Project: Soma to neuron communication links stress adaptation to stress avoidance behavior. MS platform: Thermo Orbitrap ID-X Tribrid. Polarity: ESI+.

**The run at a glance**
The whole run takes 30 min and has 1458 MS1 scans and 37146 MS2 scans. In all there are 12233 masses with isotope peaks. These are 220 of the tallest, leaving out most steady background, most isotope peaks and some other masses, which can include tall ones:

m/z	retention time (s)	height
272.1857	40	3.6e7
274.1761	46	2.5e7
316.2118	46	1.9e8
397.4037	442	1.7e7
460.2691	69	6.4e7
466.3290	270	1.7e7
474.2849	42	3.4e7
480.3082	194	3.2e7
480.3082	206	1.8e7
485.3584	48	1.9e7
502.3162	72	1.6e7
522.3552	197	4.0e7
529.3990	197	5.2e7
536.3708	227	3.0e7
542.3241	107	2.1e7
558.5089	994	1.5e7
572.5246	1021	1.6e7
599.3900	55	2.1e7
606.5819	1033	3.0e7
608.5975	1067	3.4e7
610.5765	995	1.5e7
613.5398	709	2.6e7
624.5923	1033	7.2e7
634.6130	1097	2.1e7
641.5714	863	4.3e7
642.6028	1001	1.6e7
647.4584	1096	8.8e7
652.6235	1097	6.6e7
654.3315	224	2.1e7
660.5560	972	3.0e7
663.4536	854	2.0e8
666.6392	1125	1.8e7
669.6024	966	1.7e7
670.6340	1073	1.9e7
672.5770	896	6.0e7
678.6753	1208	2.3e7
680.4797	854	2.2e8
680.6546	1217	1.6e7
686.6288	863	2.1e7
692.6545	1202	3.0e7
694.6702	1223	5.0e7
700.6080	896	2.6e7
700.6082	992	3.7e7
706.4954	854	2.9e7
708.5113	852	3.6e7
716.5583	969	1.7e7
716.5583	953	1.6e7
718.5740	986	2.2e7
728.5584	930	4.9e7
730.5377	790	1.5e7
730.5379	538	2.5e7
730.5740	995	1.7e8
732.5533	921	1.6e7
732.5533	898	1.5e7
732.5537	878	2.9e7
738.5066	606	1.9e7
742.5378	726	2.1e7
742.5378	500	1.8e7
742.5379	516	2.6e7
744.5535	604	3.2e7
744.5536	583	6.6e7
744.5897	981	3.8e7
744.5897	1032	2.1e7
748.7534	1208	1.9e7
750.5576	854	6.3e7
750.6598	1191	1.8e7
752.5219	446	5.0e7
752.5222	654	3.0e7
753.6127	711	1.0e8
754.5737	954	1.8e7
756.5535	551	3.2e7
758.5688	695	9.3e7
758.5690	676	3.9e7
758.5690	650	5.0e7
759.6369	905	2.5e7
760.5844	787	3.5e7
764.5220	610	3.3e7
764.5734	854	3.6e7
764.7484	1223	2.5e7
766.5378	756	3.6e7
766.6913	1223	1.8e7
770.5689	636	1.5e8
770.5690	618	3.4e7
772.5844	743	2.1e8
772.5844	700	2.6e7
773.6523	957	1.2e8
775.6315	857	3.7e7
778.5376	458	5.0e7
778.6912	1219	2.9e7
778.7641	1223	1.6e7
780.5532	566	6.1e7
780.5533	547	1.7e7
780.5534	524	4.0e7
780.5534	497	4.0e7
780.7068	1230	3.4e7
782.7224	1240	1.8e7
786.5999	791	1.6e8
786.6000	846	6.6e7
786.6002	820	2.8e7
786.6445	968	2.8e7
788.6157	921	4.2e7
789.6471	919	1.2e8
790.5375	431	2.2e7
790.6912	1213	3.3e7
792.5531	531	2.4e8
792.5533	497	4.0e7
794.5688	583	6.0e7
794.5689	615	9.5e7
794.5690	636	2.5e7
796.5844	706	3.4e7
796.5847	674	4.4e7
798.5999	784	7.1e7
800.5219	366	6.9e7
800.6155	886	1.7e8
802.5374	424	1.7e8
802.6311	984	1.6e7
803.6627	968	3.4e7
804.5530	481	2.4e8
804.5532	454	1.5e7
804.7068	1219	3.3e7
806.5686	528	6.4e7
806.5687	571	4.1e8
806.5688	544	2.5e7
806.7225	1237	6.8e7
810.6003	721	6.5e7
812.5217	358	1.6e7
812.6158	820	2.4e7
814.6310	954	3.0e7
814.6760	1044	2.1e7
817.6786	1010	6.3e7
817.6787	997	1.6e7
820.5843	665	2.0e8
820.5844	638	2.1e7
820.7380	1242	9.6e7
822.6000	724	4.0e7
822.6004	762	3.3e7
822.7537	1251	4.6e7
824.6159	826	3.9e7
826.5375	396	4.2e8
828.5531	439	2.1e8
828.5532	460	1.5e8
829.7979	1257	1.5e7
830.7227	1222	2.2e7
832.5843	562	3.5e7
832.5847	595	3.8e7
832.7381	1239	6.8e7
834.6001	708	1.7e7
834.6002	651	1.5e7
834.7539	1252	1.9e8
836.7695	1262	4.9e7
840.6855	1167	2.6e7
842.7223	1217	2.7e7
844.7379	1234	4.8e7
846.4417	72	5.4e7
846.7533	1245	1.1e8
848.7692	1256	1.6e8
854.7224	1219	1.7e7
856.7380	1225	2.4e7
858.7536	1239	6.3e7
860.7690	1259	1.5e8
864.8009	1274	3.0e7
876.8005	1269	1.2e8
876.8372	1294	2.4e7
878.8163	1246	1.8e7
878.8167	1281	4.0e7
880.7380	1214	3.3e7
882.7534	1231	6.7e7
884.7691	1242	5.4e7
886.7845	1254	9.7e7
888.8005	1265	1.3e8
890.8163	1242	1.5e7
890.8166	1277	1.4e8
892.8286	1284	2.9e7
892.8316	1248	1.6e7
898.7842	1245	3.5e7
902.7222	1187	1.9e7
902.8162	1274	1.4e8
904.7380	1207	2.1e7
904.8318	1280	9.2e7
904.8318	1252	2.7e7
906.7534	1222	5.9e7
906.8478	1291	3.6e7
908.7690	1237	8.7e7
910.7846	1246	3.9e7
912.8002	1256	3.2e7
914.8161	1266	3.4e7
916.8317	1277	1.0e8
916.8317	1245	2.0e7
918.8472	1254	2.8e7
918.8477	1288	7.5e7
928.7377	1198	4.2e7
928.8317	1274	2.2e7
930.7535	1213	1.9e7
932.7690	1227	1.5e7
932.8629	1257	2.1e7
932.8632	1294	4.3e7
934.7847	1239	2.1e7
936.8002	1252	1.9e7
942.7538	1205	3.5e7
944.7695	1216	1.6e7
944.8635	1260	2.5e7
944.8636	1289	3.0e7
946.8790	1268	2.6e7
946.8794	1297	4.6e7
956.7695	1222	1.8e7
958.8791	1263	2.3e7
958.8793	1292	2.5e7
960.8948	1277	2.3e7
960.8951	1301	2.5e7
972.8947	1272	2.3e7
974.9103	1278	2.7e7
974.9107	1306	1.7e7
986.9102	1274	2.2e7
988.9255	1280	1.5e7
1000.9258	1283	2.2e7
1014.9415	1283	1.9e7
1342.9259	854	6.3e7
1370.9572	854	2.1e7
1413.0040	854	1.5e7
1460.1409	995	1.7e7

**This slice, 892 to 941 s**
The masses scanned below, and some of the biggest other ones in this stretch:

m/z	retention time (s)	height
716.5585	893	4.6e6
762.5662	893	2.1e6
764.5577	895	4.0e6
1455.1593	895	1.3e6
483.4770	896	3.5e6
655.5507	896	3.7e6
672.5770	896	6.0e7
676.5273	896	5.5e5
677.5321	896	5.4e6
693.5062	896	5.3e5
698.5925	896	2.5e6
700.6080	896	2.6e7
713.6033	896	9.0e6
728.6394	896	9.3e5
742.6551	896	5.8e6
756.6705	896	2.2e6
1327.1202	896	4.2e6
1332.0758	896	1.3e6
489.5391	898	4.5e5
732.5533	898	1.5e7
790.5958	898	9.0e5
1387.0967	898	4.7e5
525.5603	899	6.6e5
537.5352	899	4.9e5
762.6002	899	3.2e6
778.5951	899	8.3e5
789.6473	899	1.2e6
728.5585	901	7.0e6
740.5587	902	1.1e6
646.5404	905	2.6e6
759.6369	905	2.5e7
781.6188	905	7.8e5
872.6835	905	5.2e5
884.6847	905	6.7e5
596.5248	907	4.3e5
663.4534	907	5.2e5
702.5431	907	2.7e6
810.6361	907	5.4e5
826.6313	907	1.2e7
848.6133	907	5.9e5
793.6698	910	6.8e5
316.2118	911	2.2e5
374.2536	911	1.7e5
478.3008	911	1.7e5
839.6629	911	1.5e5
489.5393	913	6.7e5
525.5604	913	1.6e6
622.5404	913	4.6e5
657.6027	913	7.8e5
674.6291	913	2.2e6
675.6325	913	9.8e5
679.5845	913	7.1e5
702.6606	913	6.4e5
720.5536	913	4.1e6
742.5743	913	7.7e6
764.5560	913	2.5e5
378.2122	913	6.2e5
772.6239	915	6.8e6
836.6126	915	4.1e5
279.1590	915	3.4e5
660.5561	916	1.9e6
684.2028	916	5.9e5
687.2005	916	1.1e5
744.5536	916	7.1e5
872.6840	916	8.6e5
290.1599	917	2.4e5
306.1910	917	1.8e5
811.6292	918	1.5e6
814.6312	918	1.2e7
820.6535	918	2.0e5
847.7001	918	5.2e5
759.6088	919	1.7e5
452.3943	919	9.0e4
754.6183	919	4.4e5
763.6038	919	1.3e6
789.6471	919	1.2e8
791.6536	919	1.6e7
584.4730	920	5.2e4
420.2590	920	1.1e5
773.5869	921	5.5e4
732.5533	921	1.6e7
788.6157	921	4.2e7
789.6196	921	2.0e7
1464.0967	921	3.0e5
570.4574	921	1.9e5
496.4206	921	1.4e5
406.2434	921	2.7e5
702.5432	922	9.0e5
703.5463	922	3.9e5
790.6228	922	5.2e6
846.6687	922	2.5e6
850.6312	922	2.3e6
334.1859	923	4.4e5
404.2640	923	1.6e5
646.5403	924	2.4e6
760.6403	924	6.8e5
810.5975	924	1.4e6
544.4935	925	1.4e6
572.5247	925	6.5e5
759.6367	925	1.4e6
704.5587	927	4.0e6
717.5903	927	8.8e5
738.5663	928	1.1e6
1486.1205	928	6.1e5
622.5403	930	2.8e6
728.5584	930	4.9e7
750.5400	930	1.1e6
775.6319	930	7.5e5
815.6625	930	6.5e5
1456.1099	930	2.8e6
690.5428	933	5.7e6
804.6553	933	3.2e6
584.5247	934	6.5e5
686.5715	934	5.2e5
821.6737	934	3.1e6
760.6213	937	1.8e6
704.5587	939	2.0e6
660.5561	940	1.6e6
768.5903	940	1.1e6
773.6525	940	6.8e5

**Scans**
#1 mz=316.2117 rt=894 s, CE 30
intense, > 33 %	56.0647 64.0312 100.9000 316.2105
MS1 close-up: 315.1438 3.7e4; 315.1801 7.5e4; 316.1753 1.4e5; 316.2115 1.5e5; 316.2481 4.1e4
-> Ion formula probably C16H30NO5+. A better scan would help confirm this. The spectrum may be mixed.

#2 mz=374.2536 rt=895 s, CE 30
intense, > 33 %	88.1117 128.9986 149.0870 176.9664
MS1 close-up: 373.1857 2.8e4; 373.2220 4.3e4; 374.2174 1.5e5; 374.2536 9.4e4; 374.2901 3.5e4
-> Ion formula probably C19H36NO6+. A better scan would help confirm this. Much of the strong signal is not assigned to this ion. The spectrum may be mixed.

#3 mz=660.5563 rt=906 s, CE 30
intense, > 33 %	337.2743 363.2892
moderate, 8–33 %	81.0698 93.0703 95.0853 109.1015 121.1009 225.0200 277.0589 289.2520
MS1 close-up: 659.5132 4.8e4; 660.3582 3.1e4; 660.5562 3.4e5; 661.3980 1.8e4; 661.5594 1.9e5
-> Composition C41H74NO5+; not identified further. (p = 1.00).
Peak assignments:
81.0698 C6H9+
93.0703 C7H9+
95.0853 C7H11+
109.1015 C8H13+
121.1009 C9H13+
289.2520 C20H33O+
363.2892 C23H39O3+

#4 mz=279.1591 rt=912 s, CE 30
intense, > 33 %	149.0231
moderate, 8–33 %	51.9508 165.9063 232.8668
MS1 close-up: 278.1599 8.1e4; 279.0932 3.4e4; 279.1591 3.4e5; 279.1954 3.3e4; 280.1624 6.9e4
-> Ion formula probably C16H23O4+. (p = 0.89).
Peak assignments:
149.0231 C8H5O3+ loss of C8H18O
Candidates for C16H22O4 [M+H]+, with the chance of each:
Diisobutyl phthalate, CC(C)COC(=O)c1ccccc1C(=O)OCC(C)C, p=0.26
Dibutyl phthalate, CCCCOC(=O)c1ccccc1C(=O)OCCCC, p=0.05
Octyl hydrogen phthalate, CCCCCCCCOC(=O)c1ccccc1C(=O)O, p=0.04
other, p=0.65

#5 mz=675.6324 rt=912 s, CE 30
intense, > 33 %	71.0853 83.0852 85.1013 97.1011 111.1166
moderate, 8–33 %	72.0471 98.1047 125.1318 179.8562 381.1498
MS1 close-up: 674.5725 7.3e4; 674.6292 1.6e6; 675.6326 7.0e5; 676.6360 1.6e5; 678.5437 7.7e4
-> By mass alone: 125.1318 C9H17+, 111.1166 C8H15+, 97.1011 C7H13+, 85.1013 C6H13+, 83.0852 C6H11+, 71.0853 C5H11+.

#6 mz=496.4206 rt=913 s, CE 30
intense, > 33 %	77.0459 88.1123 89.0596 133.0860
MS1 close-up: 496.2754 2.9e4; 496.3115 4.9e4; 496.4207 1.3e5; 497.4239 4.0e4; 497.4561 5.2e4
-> Composition C26H58NO7+; not identified further. A better scan would help confirm this. (p = 0.96)

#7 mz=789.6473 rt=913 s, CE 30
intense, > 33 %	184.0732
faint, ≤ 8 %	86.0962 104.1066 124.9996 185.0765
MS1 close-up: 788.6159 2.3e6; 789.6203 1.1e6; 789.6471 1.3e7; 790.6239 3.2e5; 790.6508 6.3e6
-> Ion formula probably C44H90N2O7P+. (p = 0.78).
Peak assignments:
184.0732 C5H15NO4P+

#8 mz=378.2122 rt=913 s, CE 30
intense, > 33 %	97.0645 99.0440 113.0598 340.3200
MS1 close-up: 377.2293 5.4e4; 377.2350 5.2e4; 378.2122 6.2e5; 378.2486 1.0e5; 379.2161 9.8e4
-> Ion formula probably C17H32NO8+. (p = 0.64).
Peak assignments:
97.0645 C6H9O+
99.0440 C5H7O2+
113.0598 C6H9O2+

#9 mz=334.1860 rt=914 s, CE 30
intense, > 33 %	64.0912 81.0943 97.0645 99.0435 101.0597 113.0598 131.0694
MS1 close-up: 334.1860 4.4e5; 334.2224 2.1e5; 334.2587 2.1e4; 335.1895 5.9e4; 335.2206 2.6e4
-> Likely formula C15H24O7 ([M+NH4]+, ion C15H28NO7+). (p = 0.77).
Peak assignments:
97.0645 C6H9O+
99.0435 C5H7O2+
101.0597 C5H9O2+
113.0598 C6H9O2+
131.0694 C6H11O3+

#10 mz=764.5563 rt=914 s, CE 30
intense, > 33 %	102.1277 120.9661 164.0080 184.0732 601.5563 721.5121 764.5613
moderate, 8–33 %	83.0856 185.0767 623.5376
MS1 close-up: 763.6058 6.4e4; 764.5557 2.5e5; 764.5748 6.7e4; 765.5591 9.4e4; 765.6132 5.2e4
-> Neutral losses: C2H8NO4P to 623.5376. By mass alone: 102.1277 C6H16N+, 83.0856 C6H11+.

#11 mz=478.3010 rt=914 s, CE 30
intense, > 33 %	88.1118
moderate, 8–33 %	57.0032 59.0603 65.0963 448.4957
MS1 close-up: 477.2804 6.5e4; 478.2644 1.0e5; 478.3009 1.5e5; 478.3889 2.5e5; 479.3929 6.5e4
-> By mass alone: 88.1118 C5H14N+, 59.0603 C2H7N2+. The spectrum may be mixed.

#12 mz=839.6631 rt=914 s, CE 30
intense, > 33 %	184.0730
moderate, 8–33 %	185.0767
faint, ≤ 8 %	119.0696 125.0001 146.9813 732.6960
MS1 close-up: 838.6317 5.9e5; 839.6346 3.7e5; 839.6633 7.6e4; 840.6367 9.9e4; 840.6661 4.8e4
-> Likely the lipid PC O-40:5 (C48H88NO7P, [M+NH4]+). (p = 0.75) The spectrum may be mixed.
Peak assignments:
184.0730 C5H15NO4P+

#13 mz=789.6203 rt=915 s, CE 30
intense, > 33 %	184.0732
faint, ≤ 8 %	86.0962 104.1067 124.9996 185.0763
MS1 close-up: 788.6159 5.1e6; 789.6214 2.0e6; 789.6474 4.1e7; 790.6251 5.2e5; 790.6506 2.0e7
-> Lipid PC 36:1 (C44H86NO8P, [M+H]+); chains and positions are not fixed. What was isolated is the M+1 isotope of that ion. (p = 0.91) The spectrum may be mixed.

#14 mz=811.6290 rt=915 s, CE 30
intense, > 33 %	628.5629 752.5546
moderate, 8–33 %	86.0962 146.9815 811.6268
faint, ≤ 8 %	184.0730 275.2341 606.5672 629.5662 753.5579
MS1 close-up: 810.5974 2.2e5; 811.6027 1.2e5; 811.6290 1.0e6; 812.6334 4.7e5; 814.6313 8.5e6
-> Likely the lipid SM 39:1;O3 (C44H89N2O7P, [M+Na]+). (p = 0.80).
Peak assignments:
86.0962 C5H12N+
146.9815 C2H5NaO4P+
628.5629 C39H75NNaO3+ loss of C5H14NO4P
752.5546 C41H80NNaO7P+ loss of C3H9N
811.6268 C44H89N2NaO7P+ (precursor)

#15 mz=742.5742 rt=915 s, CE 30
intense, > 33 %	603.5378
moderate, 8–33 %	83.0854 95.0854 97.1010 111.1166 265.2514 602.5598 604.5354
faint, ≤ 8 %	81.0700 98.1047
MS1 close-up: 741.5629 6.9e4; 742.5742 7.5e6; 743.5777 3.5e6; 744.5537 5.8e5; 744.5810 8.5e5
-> Ion formula probably C42H81NO7P+.

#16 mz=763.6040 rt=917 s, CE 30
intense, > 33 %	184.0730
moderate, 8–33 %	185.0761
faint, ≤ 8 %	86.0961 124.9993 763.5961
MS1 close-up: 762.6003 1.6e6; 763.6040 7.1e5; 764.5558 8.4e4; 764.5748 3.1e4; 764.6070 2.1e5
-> Likely the lipid PC 34:0 (C42H84NO8P, [M+H]+). What was isolated is the M+1 isotope of that ion. (p = 0.77)

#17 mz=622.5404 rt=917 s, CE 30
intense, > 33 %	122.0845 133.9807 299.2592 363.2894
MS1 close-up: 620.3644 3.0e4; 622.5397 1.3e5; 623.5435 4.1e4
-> Ion formula probably C38H72NO5+. (p = 0.72).
Peak assignments:
299.2592 C21H33N+•
363.2894 C23H39O3+

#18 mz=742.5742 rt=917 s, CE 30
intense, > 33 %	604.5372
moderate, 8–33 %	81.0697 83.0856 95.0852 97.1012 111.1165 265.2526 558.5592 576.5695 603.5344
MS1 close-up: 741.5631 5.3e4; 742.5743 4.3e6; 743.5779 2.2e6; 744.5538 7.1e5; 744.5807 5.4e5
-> Ion formula probably C42H81NO7P+.

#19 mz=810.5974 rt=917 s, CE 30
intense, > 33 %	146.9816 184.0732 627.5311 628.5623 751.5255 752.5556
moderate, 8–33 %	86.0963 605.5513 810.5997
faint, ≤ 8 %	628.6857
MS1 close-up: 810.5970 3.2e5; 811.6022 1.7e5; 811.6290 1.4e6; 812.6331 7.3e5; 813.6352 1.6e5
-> Composition C44H86NNaO8P+; not identified further. A better scan would help confirm this. (p = 0.91).
Peak assignments:
86.0963 C5H12N+
146.9816 C2H5NaO4P+
605.5513 C42H71NO+•
627.5311 C39H72NaO4+ loss of C5H14NO4P
628.5623 C39H75NNaO3+ loss of C5H11O5P
751.5255 C41H77NaO8P+ loss of C3H9N
810.5997 C44H86NNaO8P+ (precursor)

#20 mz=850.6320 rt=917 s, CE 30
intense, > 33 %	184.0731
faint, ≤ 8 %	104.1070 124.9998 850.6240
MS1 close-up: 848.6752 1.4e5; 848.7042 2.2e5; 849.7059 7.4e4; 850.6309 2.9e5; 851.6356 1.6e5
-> Ion formula probably C49H89NO8P+.
Peak assignments:
184.0731 C5H15NO4P+
850.6240 C49H89NO8P+ (precursor)

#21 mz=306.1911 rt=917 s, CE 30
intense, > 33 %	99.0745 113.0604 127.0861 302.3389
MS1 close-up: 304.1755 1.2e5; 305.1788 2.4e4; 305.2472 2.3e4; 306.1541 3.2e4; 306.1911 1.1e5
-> Ion formula probably C14H28NO6+. A better scan would help confirm this. Much of the strong signal is not assigned to this ion.

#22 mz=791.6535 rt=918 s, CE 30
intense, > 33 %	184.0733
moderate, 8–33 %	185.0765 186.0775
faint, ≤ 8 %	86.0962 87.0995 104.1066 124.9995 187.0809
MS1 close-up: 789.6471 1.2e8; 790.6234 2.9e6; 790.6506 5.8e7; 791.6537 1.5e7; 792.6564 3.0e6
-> Likely the lipid PC O-36:2 (C44H86NO7P, [M+NH4]+). What was isolated is the M+2 isotope of that ion. (p = 0.71)

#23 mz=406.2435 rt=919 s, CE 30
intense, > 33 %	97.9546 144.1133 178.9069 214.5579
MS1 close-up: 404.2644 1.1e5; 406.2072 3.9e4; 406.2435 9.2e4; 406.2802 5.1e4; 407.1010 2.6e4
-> Ion formula probably C19H36NO8+. A better scan would help confirm this. Much of the strong signal is not assigned to this ion.

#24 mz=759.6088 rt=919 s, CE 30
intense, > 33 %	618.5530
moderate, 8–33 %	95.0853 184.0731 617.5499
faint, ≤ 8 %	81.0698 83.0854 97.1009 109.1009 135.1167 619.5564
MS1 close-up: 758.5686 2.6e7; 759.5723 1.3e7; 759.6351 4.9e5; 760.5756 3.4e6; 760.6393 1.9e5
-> Formula candidates: C42H83N2O9+, score 0.71. If C42H83N2O9+: assigned ions: 617.5499 C40H73O4+, 135.1167 C10H15+, 109.1009 C8H13+, 97.1009 C7H13+, 95.0853 C7H11+, 83.0854 C6H11+, 81.0698 C6H9+. The spectrum may be mixed.

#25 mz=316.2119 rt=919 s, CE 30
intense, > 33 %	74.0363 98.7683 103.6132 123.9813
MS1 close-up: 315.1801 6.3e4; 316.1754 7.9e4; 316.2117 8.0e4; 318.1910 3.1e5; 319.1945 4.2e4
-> Ion formula probably C16H30NO5+. A better scan would help confirm this. Much of the strong signal is not assigned to this ion.

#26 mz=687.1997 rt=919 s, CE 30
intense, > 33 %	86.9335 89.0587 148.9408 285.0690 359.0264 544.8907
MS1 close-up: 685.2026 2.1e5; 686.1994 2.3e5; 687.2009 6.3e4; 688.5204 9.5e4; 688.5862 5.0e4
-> Reads as siloxane background ion. A better scan would help confirm this. (p = 0.93)

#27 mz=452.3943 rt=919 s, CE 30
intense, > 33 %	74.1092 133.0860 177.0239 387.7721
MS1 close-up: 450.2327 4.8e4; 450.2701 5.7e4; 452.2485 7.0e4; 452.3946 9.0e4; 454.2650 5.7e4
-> Ion formula probably C24H54NO6+. A better scan would help confirm this. Much of the strong signal is not assigned to this ion.

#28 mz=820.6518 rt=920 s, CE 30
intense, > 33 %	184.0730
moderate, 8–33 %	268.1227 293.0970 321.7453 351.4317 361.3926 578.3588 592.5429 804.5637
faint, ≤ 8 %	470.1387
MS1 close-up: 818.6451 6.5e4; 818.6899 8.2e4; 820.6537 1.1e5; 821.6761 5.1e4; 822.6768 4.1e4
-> Ion formula probably C44H91N3O8P+. Another ion of the same compound would help confirm this. (p = 0.69).
Peak assignments:
184.0730 C5H15NO4P+

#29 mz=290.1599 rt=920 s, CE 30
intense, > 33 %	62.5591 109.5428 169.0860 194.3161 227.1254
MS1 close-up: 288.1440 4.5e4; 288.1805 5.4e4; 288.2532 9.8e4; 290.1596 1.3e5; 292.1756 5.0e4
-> Composition C13H24NO6+; not identified further. A better scan would help confirm this. Much of the strong signal is not assigned to this ion.

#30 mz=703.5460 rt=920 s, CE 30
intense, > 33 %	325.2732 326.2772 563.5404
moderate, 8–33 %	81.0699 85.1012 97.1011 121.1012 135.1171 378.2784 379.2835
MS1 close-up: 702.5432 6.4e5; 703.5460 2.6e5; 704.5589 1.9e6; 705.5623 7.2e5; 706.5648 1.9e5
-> Ion formula probably C39H77NO7P+. (p = 0.88) Likely class: Glycerophospholipids. What was isolated is the M+1 isotope of that ion.

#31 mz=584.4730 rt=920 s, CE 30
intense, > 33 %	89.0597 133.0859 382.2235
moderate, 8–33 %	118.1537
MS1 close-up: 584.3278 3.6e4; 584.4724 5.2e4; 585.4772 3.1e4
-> Likely formula C30H62O9 ([M+NH4]+, ion C30H66NO9+). (p = 0.72).
Peak assignments:
89.0597 C4H9O2+
133.0859 C6H13O3+
Candidates for C30H62O9 [M+NH4]+, with the chance of each:
CCCCCCCCCCCCCCOCCOCCOCCOCCOCCOCCOCCOCCO, p=0.34
CCCCCCCCOCCOCCOCCOCCOCCOCCOCCOCCOCCCCCC, p=0.05
CCCCCCCOCCOCCOCCOCCOCCOCCOCCOCCOCCCCCCC, p=0.05
other, p=0.56

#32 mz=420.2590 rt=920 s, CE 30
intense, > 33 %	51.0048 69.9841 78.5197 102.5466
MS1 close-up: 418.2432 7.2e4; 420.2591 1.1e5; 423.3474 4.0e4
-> Ion formula probably C20H38NO8+. A better scan would help confirm this. Much of the strong signal is not assigned to this ion.

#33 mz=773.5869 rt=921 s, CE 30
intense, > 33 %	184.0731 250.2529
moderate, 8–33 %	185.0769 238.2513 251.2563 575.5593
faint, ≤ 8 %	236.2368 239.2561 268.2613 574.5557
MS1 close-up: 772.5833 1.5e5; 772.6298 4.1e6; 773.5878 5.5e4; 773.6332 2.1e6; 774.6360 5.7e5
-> Ion formula probably C43H83NO8P+. The spectrum may be mixed.

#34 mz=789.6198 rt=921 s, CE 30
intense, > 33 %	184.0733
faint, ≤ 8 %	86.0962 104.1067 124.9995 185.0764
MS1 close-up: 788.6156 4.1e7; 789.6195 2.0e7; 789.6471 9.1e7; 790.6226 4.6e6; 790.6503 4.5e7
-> Lipid PC 36:1 (C44H86NO8P, [M+H]+); chains and positions are not fixed. What was isolated is the M+1 isotope of that ion. (p = 0.92) The spectrum may be mixed.

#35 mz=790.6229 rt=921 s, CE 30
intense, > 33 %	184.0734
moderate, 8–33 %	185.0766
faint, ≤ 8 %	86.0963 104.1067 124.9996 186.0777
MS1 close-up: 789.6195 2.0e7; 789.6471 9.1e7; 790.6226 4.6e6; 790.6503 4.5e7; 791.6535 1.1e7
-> Likely the lipid PC 36:1 (C44H86NO8P, [M+H]+). What was isolated is the M+2 isotope of that ion. (p = 0.80) The spectrum may be mixed.

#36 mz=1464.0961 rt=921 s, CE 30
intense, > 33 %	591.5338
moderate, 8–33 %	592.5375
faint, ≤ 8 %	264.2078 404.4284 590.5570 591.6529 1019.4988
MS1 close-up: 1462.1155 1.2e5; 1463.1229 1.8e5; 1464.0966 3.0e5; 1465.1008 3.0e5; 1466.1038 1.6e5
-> Ion formula probably C80H157N2O16P2+. Another ion of the same compound would help confirm this. Much of the strong signal is not assigned to this ion.

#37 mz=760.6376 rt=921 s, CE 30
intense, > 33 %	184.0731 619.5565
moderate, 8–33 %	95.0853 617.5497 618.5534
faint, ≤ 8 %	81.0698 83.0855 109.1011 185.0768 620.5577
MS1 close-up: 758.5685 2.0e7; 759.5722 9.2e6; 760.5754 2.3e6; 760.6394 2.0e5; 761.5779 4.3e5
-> By mass alone: 109.1011 C8H13+, 95.0853 C7H11+, 83.0855 C6H11+, 81.0698 C6H9+. The spectrum may be mixed.

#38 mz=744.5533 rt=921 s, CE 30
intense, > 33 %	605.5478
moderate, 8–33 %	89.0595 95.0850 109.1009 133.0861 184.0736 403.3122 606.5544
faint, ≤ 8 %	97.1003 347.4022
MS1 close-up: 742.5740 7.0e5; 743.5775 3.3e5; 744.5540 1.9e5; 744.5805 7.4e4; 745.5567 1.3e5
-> Ion formula probably C41H79NO8P+. (p = 0.77).
Peak assignments:
95.0850 C7H11+
97.1003 C7H13+
109.1009 C8H13+
184.0736 C5H15NO4P+
605.5478 C39H73O4+ loss of C2H6NO4P

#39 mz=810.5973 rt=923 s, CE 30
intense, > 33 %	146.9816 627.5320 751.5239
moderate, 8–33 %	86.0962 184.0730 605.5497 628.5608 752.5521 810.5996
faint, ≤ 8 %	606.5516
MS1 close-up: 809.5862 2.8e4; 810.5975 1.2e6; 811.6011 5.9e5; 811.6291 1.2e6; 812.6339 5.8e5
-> Composition C44H86NNaO8P+; not identified further. A better scan would help confirm this. (p = 0.91).
Peak assignments:
86.0962 C5H12N+
146.9816 C2H5NaO4P+
605.5497 C39H73O4+
628.5608 C39H75NNaO3+ loss of C5H11O5P
751.5239 C41H77NaO8P+ loss of C3H9N
810.5996 C44H86NNaO8P+ (precursor)

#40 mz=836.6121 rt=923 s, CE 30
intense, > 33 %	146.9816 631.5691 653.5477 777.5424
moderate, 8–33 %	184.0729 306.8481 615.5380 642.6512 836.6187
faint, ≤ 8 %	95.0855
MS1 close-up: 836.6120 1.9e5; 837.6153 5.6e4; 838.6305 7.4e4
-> Likely the lipid PC 38:2 (C46H88NO8P, [M+Na]+). Another ion of the same compound would help confirm this. (p = 0.70).
Peak assignments:
95.0855 C7H11+
146.9816 C2H5NaO4P+
631.5691 C44H73NO+•
642.6512 C42H85NNaO+ loss of C4H3O7P
836.6187 C46H88NNaO8P+ (precursor)

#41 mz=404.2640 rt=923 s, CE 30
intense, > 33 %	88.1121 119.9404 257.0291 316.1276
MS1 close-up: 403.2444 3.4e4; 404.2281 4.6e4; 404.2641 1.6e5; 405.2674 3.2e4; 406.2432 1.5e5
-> Ion formula probably C20H38NO7+. Another ion of the same compound would help confirm this. Much of the strong signal is not assigned to this ion.

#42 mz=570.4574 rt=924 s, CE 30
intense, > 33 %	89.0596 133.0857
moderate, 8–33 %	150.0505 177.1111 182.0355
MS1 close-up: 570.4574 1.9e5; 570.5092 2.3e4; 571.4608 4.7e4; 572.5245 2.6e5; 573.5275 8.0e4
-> Ion formula probably C29H64NO9+. A better scan would help confirm this. (p = 0.73).
Peak assignments:
89.0596 C4H9O2+
133.0857 C6H13O3+
177.1111 C8H17O4+

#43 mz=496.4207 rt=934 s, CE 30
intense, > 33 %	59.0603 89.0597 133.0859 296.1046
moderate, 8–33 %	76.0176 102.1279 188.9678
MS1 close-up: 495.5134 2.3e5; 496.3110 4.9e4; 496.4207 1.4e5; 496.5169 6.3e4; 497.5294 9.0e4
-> Ion formula probably C26H58NO7+. (p = 0.52) The spectrum may be mixed.

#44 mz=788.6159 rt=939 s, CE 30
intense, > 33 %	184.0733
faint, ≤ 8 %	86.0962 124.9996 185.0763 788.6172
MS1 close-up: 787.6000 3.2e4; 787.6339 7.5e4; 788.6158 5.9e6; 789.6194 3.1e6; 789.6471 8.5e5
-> Likely formula C44H86NO8P ([M+H]+, ion C44H87NO8P+). (p = 0.99).
Peak assignments:
184.0733 C5H15NO4P+
788.6172 C44H87NO8P+ (precursor)

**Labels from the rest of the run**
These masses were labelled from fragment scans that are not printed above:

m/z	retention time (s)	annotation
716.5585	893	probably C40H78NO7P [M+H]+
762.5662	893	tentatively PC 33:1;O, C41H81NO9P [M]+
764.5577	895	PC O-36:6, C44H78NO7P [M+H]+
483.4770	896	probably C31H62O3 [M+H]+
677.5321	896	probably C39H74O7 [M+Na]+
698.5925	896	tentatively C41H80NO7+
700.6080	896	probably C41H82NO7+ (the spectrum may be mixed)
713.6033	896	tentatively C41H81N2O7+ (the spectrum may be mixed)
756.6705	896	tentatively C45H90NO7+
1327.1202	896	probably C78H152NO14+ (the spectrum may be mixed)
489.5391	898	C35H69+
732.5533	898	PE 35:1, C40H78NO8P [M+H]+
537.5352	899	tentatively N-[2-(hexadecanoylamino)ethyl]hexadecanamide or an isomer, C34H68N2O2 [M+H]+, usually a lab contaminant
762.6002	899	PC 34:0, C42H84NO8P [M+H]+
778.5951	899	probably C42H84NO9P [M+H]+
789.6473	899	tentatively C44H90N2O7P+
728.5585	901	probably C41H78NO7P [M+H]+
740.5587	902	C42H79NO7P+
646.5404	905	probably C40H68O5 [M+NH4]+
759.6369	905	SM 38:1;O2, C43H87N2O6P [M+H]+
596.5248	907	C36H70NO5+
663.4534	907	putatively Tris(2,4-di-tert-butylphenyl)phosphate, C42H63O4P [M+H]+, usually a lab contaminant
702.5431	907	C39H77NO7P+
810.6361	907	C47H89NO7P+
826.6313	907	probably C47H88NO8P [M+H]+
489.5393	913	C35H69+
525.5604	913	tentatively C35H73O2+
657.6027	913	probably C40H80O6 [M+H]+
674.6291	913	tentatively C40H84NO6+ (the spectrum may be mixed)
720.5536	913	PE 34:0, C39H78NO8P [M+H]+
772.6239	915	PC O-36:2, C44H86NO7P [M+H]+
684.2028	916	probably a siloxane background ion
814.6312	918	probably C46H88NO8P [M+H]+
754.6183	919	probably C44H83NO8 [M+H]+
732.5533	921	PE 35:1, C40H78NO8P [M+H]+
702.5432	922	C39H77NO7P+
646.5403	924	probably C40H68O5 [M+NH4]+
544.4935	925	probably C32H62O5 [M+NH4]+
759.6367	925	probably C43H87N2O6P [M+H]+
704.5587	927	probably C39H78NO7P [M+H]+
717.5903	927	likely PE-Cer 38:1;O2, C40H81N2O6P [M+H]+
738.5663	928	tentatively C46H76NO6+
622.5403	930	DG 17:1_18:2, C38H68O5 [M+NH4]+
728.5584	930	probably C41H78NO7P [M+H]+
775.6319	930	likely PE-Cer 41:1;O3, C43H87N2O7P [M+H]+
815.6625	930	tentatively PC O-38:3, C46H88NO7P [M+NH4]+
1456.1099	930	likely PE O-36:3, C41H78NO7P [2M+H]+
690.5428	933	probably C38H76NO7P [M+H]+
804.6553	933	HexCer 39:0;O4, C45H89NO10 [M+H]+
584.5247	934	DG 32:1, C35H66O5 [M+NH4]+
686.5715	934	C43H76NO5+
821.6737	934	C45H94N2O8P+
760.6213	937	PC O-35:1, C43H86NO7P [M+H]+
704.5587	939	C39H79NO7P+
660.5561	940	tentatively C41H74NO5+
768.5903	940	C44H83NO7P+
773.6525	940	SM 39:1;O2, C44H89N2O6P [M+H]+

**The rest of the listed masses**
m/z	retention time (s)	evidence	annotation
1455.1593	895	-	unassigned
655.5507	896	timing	probably [M+H]+ of the molecule that gives 677.5321 (C39H74O7)
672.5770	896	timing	probably [M+NH4]+ of the molecule that gives 677.5321 (C39H74O7)
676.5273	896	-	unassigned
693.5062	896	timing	probably [M+K]+ of the molecule that gives 677.5321 (C39H74O7)
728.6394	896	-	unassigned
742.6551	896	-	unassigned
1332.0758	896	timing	probably [2M+Na]+ of the molecule that gives 677.5321 (C39H74O7)
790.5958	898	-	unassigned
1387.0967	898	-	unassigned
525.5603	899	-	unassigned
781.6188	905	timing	probably [M+Na]+ of the molecule that gives 759.6369 (SM 38:1;O2)
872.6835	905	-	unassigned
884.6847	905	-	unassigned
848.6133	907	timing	probably [M+Na]+ of the molecule that gives 826.6313 (C47H88NO8P)
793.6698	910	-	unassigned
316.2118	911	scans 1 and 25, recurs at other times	tentatively C16H30NO5+ (the spectrum may be mixed) (perhaps background, or a peak's tail)
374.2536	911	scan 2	tentatively C19H36NO6+ (the spectrum may be mixed)
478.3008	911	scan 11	unassigned
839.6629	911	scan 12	likely PC O-40:5, C48H88NO7P [M+NH4]+ (the spectrum may be mixed)
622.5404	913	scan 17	tentatively C38H72NO5+
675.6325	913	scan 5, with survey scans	probably an isotope peak of 674.6291
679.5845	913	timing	probably [M+Na]+ of the molecule that gives 657.6027 (C40H80O6)
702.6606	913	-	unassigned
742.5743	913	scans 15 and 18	tentatively C42H81NO7P+
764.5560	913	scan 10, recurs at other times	unassigned (perhaps background, or a peak's tail)
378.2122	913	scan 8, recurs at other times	tentatively C17H32NO8+ (perhaps background, or a peak's tail)
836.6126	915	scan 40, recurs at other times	likely PC 38:2, C46H88NO8P [M+Na]+ (perhaps background, or a peak's tail)
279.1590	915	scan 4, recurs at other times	tentatively C16H23O4+ (perhaps background, or a peak's tail)
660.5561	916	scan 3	C41H74NO5+
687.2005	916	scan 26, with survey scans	probably an isotope peak of 684.2028
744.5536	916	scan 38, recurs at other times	tentatively C41H79NO8P+ (perhaps background, or a peak's tail)
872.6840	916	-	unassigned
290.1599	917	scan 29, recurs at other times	probably C13H24NO6+ (the spectrum may be mixed) (perhaps background, or a peak's tail)
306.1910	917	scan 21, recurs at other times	tentatively C14H28NO6+ (the spectrum may be mixed) (perhaps background, or a peak's tail)
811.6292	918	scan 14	likely SM 39:1;O3, C44H89N2O7P [M+Na]+
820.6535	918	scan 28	tentatively C44H91N3O8P+
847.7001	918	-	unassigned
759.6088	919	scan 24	unassigned
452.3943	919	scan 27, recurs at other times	tentatively C24H54NO6+ (the spectrum may be mixed) (perhaps background, or a peak's tail)
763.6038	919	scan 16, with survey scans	probably an isotope peak of 762.6002
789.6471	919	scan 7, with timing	probably [M+H]+ of the molecule that gives 811.6292 (likely SM 39:1;O3)
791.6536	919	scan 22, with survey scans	probably an isotope peak of 789.6471
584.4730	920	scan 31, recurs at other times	probably C30H62O9 [M+NH4]+ (perhaps background, or a peak's tail)
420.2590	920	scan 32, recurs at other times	tentatively C20H38NO8+ (the spectrum may be mixed) (perhaps background, or a peak's tail)
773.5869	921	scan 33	perhaps an isotope peak of C43H83NO8P+
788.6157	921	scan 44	probably C44H86NO8P [M+H]+
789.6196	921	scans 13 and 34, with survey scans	probably an isotope peak of 788.6157
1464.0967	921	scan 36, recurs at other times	tentatively C80H157N2O16P2+ (the spectrum may be mixed) (perhaps background, or a peak's tail)
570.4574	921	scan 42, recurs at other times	tentatively C29H64NO9+ (perhaps background, or a peak's tail)
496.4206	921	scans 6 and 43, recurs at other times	probably C26H58NO7+ (perhaps background, or a peak's tail)
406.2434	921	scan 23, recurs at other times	tentatively C19H36NO8+ (the spectrum may be mixed) (perhaps background, or a peak's tail)
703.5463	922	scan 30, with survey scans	probably an isotope peak of 702.5432
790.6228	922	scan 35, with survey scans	probably an isotope peak of 788.6157
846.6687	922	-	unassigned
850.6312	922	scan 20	tentatively C49H89NO8P+
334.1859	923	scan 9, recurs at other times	probably C15H24O7 [M+NH4]+ (perhaps background, or a peak's tail)
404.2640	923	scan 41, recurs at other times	tentatively C20H38NO7+ (the spectrum may be mixed) (perhaps background, or a peak's tail)
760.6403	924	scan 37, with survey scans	probably an isotope peak of 759.6367
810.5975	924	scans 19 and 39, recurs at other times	probably C44H86NNaO8P+ (perhaps background, or a peak's tail)
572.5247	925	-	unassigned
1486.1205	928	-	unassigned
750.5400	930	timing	probably [M+Na]+ of the molecule that gives 728.5584 (C41H78NO7P)

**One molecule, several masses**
- At 896 s, 5 masses probably come from one molecule, C39H74O7: 677.5321 [M+Na]+, 655.5507 [M+H]+, 672.5770 [M+NH4]+, 693.5062 [M+K]+ and 1332.0758 [2M+Na]+.
- At 905 s, 2 masses probably come from one molecule, SM 38:1;O2 (C43H87N2O6P): 759.6369 [M+H]+ and 781.6188 [M+Na]+.
- At 907 s, 2 masses probably come from one molecule, C47H88NO8P: 826.6313 [M+H]+ and 848.6133 [M+Na]+.
- At 913 s, 2 masses probably come from one molecule, C40H80O6: 657.6027 [M+H]+ and 679.5845 [M+Na]+.
- At 918 s, 2 masses probably come from one molecule, likely SM 39:1;O3 (C44H89N2O7P): 811.6292 [M+Na]+ and 789.6471 [M+H]+.
- At 930 s, 2 masses probably come from one molecule, C41H78NO7P: 728.5584 [M+H]+ and 750.5400 [M+Na]+.